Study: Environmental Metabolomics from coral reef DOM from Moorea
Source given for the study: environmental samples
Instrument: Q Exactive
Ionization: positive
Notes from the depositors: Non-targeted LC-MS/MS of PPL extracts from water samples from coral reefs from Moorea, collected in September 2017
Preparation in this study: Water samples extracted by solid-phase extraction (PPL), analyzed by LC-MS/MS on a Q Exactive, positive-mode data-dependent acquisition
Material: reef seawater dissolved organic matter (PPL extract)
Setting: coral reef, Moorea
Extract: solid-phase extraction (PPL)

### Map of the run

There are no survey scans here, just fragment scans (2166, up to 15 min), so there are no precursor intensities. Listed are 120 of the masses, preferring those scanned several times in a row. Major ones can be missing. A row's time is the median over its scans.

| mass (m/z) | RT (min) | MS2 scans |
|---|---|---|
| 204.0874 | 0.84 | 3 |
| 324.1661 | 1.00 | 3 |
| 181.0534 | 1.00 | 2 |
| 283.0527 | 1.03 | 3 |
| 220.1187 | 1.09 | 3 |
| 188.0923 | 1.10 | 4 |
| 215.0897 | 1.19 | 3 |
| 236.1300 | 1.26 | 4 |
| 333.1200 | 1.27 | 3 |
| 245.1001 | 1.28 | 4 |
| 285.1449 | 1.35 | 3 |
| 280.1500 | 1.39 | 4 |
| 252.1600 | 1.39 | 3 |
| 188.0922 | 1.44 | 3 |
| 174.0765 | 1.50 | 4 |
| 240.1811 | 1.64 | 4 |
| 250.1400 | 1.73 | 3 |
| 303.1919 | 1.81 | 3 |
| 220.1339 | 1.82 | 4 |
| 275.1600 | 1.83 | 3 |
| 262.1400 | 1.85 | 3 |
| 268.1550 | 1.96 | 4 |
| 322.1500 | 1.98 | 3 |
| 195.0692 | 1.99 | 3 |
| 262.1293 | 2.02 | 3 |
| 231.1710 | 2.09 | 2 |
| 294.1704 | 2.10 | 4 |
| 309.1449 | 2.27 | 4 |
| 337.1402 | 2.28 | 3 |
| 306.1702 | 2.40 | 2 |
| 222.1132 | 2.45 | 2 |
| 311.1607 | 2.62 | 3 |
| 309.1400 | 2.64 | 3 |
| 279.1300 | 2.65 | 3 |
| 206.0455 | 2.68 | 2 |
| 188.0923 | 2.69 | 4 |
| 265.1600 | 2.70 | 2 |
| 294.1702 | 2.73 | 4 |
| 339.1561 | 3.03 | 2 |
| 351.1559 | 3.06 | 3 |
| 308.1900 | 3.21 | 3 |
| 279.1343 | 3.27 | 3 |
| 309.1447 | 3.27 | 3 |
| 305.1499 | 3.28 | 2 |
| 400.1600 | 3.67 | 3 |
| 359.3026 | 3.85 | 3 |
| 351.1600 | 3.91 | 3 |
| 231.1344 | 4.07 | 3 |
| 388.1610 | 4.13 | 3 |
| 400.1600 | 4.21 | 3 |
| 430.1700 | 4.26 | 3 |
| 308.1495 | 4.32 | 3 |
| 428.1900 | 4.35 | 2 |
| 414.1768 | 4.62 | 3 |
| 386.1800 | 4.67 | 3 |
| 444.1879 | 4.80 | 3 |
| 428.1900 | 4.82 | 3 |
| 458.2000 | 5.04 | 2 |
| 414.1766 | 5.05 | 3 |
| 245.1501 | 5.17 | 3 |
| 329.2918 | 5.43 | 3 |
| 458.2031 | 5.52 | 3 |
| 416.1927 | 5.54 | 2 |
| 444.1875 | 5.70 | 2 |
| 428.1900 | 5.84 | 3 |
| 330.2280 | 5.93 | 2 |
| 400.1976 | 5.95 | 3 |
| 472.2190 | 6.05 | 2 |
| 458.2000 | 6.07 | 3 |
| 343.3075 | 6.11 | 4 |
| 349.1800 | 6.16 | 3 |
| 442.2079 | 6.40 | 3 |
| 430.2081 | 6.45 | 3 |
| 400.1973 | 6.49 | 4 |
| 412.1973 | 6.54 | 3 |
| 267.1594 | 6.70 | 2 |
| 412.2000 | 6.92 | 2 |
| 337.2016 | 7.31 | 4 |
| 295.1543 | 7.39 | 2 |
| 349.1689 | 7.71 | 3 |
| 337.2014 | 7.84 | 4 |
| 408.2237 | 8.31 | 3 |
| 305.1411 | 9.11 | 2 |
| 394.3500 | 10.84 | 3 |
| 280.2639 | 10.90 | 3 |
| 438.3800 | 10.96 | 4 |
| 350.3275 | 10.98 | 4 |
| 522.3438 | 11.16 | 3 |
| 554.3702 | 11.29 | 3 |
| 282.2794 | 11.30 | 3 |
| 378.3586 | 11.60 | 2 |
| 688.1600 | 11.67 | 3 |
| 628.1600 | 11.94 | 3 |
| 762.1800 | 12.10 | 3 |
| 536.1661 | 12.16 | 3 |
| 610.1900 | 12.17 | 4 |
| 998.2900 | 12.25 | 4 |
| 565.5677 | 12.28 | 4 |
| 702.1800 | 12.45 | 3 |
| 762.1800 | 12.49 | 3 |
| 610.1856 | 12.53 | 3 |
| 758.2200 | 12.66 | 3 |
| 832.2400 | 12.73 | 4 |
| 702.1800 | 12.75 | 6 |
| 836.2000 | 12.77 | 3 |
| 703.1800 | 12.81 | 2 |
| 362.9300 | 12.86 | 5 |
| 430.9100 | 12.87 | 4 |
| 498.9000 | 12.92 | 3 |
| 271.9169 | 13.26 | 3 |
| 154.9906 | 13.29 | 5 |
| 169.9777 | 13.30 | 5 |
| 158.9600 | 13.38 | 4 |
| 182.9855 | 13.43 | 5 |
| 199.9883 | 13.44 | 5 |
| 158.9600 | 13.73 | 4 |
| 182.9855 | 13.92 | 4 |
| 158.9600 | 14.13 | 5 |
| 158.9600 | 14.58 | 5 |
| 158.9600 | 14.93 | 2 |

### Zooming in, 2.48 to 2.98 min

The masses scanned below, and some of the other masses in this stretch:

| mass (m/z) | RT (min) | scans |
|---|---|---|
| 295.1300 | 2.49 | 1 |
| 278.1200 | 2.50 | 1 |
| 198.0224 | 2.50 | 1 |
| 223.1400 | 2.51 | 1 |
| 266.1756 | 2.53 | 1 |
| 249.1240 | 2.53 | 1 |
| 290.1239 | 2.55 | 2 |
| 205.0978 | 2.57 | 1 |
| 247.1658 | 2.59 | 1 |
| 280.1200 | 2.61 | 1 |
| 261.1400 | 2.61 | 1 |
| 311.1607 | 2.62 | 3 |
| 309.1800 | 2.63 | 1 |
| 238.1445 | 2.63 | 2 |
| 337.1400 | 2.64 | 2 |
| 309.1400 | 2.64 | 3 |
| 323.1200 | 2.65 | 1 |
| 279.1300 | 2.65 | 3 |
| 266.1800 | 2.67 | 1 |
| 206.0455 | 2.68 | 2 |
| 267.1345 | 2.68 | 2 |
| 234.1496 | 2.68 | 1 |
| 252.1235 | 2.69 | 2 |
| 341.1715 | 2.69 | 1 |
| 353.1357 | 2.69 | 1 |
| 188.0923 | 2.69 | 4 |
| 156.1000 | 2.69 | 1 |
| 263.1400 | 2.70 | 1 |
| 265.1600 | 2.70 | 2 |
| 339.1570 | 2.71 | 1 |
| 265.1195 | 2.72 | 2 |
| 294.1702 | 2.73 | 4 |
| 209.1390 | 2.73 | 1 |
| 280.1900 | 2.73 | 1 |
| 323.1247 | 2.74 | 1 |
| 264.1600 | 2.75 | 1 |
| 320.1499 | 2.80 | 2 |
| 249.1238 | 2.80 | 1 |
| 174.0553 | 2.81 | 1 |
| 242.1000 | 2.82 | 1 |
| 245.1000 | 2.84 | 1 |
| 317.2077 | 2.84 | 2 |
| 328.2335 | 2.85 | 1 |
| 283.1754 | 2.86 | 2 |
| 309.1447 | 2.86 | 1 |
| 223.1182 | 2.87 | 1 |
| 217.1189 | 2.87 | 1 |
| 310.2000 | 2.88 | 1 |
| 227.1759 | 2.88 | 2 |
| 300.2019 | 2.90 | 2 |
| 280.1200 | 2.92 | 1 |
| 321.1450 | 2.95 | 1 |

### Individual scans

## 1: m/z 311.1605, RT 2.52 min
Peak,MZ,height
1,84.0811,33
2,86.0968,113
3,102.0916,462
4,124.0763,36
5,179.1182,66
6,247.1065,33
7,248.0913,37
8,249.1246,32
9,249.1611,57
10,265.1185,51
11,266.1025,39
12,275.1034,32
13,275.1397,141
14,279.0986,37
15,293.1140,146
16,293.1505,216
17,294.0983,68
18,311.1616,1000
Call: Tentative composition C15H23N2O5+. This ion alone may not settle the call.
Peaks: m/z 84.0811 C5H10N+ | m/z 86.0968 C5H12N+ | m/z 102.0916 C5H12NO+ | m/z 124.0763 C7H10NO+ | m/z 179.1182 C10H15N2O+ | m/z 248.0913 C13H14NO4+ | m/z 249.1246 C13H17N2O3+ loss of C2H6O2 | m/z 249.1611 C14H21N2O2+ loss of CH2O3 | m/z 265.1185 C13H17N2O4+ loss of C2H6O | m/z 266.1025 C13H16NO5+ loss of C2H7N | m/z 275.1397 C15H19N2O3+ loss of 2 H2O | m/z 293.1505 C15H21N2O4+ loss of H2O | m/z 311.1616 precursor

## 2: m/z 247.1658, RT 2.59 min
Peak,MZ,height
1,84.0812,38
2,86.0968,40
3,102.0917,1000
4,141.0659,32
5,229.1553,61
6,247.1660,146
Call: Ion C11H23N2O4+, likely [M+H]+ of C11H22N2O4; structure open. Class: Carboxylic acids and derivatives.
Peaks: m/z 86.0968 C5H12N+ | m/z 102.0917 C5H12NO+ | m/z 229.1553 C11H21N2O3+ loss of H2O | m/z 247.1660 precursor

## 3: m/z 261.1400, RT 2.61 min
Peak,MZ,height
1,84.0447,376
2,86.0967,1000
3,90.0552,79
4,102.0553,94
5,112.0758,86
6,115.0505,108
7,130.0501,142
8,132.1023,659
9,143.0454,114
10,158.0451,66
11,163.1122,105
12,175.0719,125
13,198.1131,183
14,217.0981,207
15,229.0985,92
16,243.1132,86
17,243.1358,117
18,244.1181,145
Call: Small ions: 132.1023 C6H14NO2+, 115.0505 C4H7N2O2+, 112.0758 C6H10NO+, 102.0553 C4H8NO2+, 90.0552 C3H8NO2+, 86.0967 C5H12N+, 84.0447 C4H6NO+. No formula scored well. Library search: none.

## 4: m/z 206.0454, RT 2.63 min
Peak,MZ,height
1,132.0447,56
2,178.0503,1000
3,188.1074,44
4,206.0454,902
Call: [M+H]+ of C10H7NO4; best candidate, uncertain: xanthurenic acid, O=C(O)c1cc(O)c2cccc(O)c2n1. Class: Quinolines and derivatives.
Ranked candidates for C10H7NO4 [M+H]+: 0.58 xanthurenic acid, O=C(O)c1cc(O)c2cccc(O)c2n1 | 0.05 6-hydroxykynurenic acid, O=C(O)c1cc(=O)c2cc(O)ccc2[nH]1 | 0.37 not listed
Peaks: m/z 132.0447 C8H6NO+ loss of C2H2O3 | m/z 178.0503 C9H8NO3+ loss of CO | m/z 206.0454 precursor

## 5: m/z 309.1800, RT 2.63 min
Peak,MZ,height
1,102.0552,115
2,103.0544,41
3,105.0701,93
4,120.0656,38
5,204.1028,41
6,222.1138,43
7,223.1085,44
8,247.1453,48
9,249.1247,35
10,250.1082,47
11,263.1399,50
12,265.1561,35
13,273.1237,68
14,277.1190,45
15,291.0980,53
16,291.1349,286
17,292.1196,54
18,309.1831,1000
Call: Small ions: 120.0656 C4H10NO3+, 105.0701 C8H9+, 103.0544 C8H7+, 102.0552 C4H8NO2+. No formula scored well. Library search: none.

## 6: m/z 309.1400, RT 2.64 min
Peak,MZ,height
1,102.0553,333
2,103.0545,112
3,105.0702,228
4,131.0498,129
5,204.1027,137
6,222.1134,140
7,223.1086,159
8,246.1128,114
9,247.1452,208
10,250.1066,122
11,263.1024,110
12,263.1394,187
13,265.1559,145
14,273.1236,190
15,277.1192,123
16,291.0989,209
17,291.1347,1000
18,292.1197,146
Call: Small ions: 105.0702 C8H9+, 103.0545 C8H7+, 102.0553 C4H8NO2+. No formula scored well. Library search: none.

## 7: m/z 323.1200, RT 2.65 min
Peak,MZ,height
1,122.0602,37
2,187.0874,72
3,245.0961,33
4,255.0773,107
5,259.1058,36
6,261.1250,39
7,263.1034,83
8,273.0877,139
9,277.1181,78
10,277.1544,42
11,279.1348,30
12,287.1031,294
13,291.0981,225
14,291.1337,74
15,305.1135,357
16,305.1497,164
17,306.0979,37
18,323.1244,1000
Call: Small ions: 122.0602 C7H8NO+. No formula scored well. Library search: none.

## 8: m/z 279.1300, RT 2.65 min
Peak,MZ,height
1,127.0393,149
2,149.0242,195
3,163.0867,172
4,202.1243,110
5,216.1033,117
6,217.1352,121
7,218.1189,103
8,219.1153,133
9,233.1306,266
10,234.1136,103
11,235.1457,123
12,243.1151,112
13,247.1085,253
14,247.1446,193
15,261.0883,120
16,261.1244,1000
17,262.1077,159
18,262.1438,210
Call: Small ions: 127.0393 C6H7O3+. No formula scored well. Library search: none.

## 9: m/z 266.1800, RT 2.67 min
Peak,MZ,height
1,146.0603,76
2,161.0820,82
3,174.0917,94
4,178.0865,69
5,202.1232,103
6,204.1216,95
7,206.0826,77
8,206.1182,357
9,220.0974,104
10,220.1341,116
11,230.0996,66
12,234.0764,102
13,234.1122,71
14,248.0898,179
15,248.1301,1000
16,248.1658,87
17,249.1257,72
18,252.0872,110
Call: No formula scored well. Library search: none.

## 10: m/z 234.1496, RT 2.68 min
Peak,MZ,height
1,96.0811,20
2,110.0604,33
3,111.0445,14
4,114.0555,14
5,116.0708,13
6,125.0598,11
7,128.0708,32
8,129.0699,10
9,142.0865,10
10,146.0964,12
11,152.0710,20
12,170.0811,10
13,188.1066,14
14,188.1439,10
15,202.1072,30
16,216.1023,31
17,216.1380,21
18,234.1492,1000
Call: Ion formula C14H20NO2+; adduct and structure open.
Peaks: m/z 96.0811 C6H10N+ | m/z 110.0604 C6H8NO+ | m/z 111.0445 C6H7O2+ | m/z 114.0555 C5H8NO2+ | m/z 116.0708 C5H10NO2+ | m/z 125.0598 C7H9O2+ | m/z 128.0708 C6H10NO2+ | m/z 129.0699 C10H9+ | m/z 142.0865 C7H12NO2+ loss of C7H8 | m/z 146.0964 C10H12N+ loss of C4H8O2 | m/z 152.0710 C8H10NO2+ loss of C6H10 | m/z 188.1066 C12H14NO+ loss of C2H6O | m/z 188.1439 C13H18N+ loss of CH2O2 | m/z 216.1380 C14H18NO+ loss of H2O | m/z 234.1492 precursor

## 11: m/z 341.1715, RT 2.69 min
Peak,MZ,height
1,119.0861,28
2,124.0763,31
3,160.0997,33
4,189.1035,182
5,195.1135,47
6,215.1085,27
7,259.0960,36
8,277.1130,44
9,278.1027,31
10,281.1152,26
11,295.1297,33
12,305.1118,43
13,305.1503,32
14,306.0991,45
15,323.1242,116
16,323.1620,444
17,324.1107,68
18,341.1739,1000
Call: Precursor loses H2O to 323.1620, C6H10O4 to 195.1135. Small ions: 124.0763 C7H10NO+, 119.0861 C9H11+. No formula scored well. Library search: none.

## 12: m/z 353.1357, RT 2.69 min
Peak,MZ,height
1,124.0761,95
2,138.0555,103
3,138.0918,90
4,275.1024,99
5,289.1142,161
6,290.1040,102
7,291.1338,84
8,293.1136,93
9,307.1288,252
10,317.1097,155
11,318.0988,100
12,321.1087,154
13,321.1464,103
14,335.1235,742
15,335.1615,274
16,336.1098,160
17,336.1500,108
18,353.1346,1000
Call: Precursor loses NH3 to 336.1098, CH4O to 321.1087, H2O + NH3 to 318.0988, C2H4O2 to 293.1136. Small ions: 138.0918 C8H12NO+, 138.0555 C7H8NO2+, 124.0761 C7H10NO+. No formula scored well. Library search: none.

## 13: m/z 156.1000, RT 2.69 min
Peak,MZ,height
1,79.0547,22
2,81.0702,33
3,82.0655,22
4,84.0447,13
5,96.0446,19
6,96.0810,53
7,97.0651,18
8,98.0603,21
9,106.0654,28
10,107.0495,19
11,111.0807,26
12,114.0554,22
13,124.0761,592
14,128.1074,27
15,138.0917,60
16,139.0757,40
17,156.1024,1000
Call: Ion C8H14NO2+, likely [M+H]+ of C8H13NO2; structure open.
Peaks: m/z 81.0702 C6H9+ loss of C2H5NO2 | m/z 96.0810 C6H10N+ loss of C2H4O2 | m/z 106.0654 C7H8N+ | m/z 111.0807 C7H11O+ loss of CH3NO | m/z 124.0761 C7H10NO+ loss of CH4O | m/z 128.1074 C7H14NO+ loss of CO | m/z 138.0917 C8H12NO+ loss of H2O | m/z 139.0757 C8H11O2+ loss of NH3 | m/z 156.1024 precursor

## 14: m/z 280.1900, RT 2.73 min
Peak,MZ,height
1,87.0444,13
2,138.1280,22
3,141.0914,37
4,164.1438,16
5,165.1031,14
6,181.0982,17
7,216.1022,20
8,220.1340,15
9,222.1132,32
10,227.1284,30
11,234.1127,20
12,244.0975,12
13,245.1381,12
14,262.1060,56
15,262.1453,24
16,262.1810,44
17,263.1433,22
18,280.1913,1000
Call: Tentative composition C16H26NO3+.

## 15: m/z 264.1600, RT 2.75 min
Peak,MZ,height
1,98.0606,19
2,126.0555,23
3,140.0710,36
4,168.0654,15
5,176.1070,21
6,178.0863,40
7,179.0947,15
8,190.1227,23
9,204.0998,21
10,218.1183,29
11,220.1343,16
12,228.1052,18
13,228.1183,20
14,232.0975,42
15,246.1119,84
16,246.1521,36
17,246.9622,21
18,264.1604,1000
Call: Ion formula C15H22NO3+; adduct and structure open.
Peaks: m/z 98.0606 C5H8NO+ | m/z 126.0555 C6H8NO2+ | m/z 140.0710 C7H10NO2+ | m/z 168.0654 C8H10NO3+ loss of C7H12 | m/z 176.1070 C11H14NO+ loss of C4H8O2 | m/z 178.0863 C10H12NO2+ loss of C5H10O | m/z 179.0947 C10H13NO2+• | m/z 190.1227 C12H16NO+ loss of C3H6O2 | m/z 218.1183 C13H16NO2+ loss of C2H6O | m/z 220.1343 C13H18NO2+ loss of C2H4O | m/z 264.1604 precursor

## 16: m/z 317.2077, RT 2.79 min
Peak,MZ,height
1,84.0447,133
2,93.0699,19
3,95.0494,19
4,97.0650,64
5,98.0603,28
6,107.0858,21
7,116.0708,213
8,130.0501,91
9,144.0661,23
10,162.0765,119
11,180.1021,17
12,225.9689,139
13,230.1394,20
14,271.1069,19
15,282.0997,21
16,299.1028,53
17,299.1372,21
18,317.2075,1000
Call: Tentative composition C15H29N2O5+. This scan alone may not settle the call.
Peaks: m/z 84.0447 C4H6NO+ | m/z 93.0699 C7H9+ | m/z 95.0494 C6H7O+ | m/z 97.0650 C6H9O+ | m/z 98.0603 C5H8NO+ | m/z 107.0858 C8H11+ | m/z 116.0708 C5H10NO2+ | m/z 130.0501 C5H8NO3+ | m/z 144.0661 C6H10NO3+ | m/z 162.0765 C6H12NO4+ | m/z 230.1394 C11H20NO4+ loss of C4H9NO | m/z 317.2075 precursor

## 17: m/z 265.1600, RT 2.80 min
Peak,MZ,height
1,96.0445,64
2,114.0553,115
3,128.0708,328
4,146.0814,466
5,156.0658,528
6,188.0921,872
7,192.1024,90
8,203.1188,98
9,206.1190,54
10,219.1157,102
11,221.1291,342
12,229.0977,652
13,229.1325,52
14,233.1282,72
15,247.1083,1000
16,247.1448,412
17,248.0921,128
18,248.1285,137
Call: Small ions: 146.0814 C6H12NO3+. No formula scored well. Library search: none.

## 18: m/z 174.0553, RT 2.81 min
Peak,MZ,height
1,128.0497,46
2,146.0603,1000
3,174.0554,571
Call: Ion C10H8NO2+, likely [M+H]+ of C10H7NO2; structure open.
Ranked candidates for C10H7NO2 [M+H]+: 0.26 2-quinolinecarboxylic acid, O=C(O)c1ccc2ccccc2n1 | 0.74 not listed
Peaks: m/z 128.0497 C9H6N+ loss of CH2O2 | m/z 146.0603 C9H8NO+ loss of CO | m/z 174.0554 precursor

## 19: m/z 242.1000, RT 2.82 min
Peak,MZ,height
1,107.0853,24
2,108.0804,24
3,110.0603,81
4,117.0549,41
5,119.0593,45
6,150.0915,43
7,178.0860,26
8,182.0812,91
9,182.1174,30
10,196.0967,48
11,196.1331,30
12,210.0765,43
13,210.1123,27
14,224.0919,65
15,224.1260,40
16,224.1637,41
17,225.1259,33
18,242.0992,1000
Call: Tentative composition C9H17NNaO5+. This scan alone may not settle the call.
Peaks: m/z 107.0853 C8H11+ | m/z 108.0804 C7H10N+ | m/z 110.0603 C6H8NO+ | m/z 117.0549 C5H9O3+ | m/z 150.0915 C9H12NO+ | m/z 182.0812 C9H12NO3+ | m/z 242.0992 precursor

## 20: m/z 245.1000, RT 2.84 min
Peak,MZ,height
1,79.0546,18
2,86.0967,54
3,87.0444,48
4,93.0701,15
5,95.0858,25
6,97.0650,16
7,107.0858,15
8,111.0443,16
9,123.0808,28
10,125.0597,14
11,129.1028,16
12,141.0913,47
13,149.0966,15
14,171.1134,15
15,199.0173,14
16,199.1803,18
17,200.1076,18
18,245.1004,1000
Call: Small ions: 171.1134 C8H15N2O2+, 129.1028 C6H13N2O+, 125.0597 C7H9O2+, 107.0858 C8H11+, 95.0858 C7H11+, 93.0701 C7H9+, 87.0444 C4H7O2+, 86.0967 C5H12N+, 79.0546 C6H7+. No formula scored well. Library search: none.

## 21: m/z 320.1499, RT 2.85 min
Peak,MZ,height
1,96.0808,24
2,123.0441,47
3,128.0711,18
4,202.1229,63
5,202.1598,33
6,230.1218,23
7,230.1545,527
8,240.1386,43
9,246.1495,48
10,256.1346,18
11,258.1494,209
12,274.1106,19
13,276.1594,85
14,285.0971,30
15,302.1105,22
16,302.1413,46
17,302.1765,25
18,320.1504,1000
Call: Ion C17H22NO5+, likely [M+H]+ of C17H21NO5; structure open.
Peaks: m/z 96.0808 C6H10N+ | m/z 123.0441 C7H7O2+ | m/z 202.1229 C13H16NO+ | m/z 202.1598 C14H20N+ | m/z 230.1545 C15H20NO+ loss of C2H2O4 | m/z 240.1386 C16H18NO+ loss of CH4O4 | m/z 246.1495 C15H20NO2+ loss of C2H2O3 | m/z 258.1494 C16H20NO2+ loss of CH2O3 | m/z 276.1594 C16H22NO3+ loss of CO2 | m/z 320.1504 precursor

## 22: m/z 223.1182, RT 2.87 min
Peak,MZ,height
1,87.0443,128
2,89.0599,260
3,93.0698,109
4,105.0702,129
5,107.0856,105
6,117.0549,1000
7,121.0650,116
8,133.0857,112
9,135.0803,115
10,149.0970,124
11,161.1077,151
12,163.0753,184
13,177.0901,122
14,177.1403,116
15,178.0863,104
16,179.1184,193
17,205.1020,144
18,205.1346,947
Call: Ion C9H19O6+, likely [M+H]+ of C9H18O6; structure open.

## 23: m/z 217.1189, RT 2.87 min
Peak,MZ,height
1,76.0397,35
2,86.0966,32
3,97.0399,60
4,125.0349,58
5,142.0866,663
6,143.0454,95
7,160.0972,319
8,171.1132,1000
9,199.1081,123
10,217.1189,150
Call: Ion C9H17N2O4+, likely [M+H]+ of C9H16N2O4; structure open. Class: Carboxylic acids and derivatives.
Peaks: m/z 97.0399 C4H5N2O+ | m/z 142.0866 C7H12NO2+ loss of C2H5NO2 | m/z 143.0454 C5H7N2O3+ loss of C4H10O | m/z 160.0972 C7H14NO3+ loss of C2H3NO | m/z 171.1132 C8H15N2O2+ loss of CH2O2 | m/z 199.1081 C9H15N2O3+ loss of H2O | m/z 217.1189 precursor

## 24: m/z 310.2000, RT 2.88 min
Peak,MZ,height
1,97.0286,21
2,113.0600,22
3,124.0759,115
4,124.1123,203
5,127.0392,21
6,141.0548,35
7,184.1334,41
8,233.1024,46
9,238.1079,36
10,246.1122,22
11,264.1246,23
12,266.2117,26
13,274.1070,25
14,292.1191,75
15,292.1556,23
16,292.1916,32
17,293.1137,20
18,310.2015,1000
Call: Small ions: 141.0548 C7H9O3+, 127.0392 C6H7O3+, 124.1123 C8H14N+, 124.0759 C7H10NO+, 113.0600 C6H9O2+, 97.0286 C5H5O2+. No formula scored well. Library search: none.

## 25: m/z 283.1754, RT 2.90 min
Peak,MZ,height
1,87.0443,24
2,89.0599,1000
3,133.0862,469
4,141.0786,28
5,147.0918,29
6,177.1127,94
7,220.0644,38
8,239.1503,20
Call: Level 2: Hexaethylene glycol | C12H26O7 | [M+H]+ | OCCOCCOCCOCCOCCOCCO. Compound class: Organic oxygen compounds / Organooxygen compounds.
Peaks: m/z 87.0443 C4H7O2+ | m/z 89.0599 C4H9O2+ (*CCOCCO) | m/z 133.0862 C6H13O3+ (*CCOCCOCCO) | m/z 177.1127 C8H17O4+ (*CCOCCOCCOCCO) | m/z 239.1503 C10H23O6+ loss of C2H4O

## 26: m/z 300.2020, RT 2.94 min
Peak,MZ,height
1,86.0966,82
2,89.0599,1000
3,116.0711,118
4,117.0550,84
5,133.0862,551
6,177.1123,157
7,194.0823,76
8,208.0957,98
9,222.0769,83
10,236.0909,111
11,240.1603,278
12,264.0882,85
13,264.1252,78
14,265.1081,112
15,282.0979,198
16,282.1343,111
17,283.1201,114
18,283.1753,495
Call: Elutes with scan 25, and together they fit one molecule, C12H26O7, as [M+H]+ there and [M+NH4]+ here. Likely Hexaethylene glycol, OCCOCCOCCOCCOCCOCCO (C12H26O7, [M+NH4]+). Class: Organooxygen compounds.
Ranked candidates for C12H26O7 [M+NH4]+: 0.86 Hexaethylene glycol, OCCOCCOCCOCCOCCOCCO | 0.14 not listed
Peaks: m/z 89.0599 C4H9O2+ (*CCOCCO) | m/z 117.0550 C5H9O3+ | m/z 133.0862 C6H13O3+ (*CCOCCOCCO) | m/z 283.1753 C12H27O7+ loss of NH3

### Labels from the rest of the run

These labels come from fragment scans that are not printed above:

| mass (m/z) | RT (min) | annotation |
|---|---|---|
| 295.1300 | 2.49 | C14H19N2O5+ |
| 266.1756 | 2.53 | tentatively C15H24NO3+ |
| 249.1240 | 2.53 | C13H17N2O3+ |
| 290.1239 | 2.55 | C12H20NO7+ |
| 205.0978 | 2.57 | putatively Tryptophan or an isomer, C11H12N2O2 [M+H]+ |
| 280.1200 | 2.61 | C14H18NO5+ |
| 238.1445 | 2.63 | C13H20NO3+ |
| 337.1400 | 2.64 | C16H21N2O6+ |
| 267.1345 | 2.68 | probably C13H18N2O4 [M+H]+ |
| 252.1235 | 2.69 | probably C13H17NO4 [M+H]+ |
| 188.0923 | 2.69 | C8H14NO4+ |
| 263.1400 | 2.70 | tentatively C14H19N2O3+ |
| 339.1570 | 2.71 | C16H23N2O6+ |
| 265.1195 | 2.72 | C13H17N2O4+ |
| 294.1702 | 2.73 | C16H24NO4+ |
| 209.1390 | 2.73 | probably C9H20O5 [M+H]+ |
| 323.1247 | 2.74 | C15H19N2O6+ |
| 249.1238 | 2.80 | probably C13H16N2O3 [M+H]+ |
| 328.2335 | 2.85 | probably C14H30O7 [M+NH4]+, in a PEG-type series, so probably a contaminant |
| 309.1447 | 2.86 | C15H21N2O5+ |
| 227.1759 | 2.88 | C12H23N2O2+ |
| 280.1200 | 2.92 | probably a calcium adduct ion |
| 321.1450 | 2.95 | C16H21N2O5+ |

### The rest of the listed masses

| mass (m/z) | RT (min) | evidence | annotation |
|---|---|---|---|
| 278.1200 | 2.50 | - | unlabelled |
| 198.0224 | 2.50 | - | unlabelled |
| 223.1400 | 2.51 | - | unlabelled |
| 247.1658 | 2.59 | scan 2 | probably C11H22N2O4 [M+H]+ |
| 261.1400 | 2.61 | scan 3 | unlabelled |
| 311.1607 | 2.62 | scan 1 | tentatively C15H23N2O5+ |
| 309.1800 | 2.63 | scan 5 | unlabelled |
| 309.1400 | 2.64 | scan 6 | unlabelled |
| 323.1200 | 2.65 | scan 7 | unlabelled |
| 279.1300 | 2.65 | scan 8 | unlabelled |
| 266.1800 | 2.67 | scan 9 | unlabelled |
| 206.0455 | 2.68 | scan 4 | tentatively xanthurenic acid, C10H7NO4 [M+H]+ |
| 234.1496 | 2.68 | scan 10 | C14H20NO2+ |
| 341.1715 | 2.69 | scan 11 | unlabelled |
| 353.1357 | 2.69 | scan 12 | unlabelled |
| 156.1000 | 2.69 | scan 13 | probably C8H13NO2 [M+H]+ |
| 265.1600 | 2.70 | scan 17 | unlabelled |
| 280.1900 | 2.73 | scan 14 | tentatively C16H26NO3+ |
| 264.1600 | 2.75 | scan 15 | C15H22NO3+ |
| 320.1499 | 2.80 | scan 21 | probably C17H21NO5 [M+H]+ |
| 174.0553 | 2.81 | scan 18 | probably C10H7NO2 [M+H]+ |
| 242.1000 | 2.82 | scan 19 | tentatively C9H17NNaO5+ |
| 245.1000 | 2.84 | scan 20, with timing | probably [M+Na]+ of the molecule that gives 223.1182 (C9H18O6) |
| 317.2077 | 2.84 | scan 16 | tentatively C15H29N2O5+ |
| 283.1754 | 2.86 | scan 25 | putatively Hexaethylene glycol, C12H26O7 [M+H]+, usually a lab contaminant |
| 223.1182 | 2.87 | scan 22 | probably C9H18O6 [M+H]+ |
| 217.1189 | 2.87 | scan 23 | probably C9H16N2O4 [M+H]+ |
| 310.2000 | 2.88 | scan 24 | unlabelled |
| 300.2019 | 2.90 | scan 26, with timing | probably [M+NH4]+ of the molecule that gives 283.1754 (putatively Hexaethylene glycol), usually a lab contaminant |

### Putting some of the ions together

- At 2.86 min, 2 masses probably come from one molecule, putatively Hexaethylene glycol (C12H26O7), usually a lab contaminant: 283.1754 [M+H]+ and 300.2019 [M+NH4]+.
- At 2.87 min, 2 masses probably come from one molecule, C9H18O6: 223.1182 [M+H]+ and 245.1000 [M+Na]+.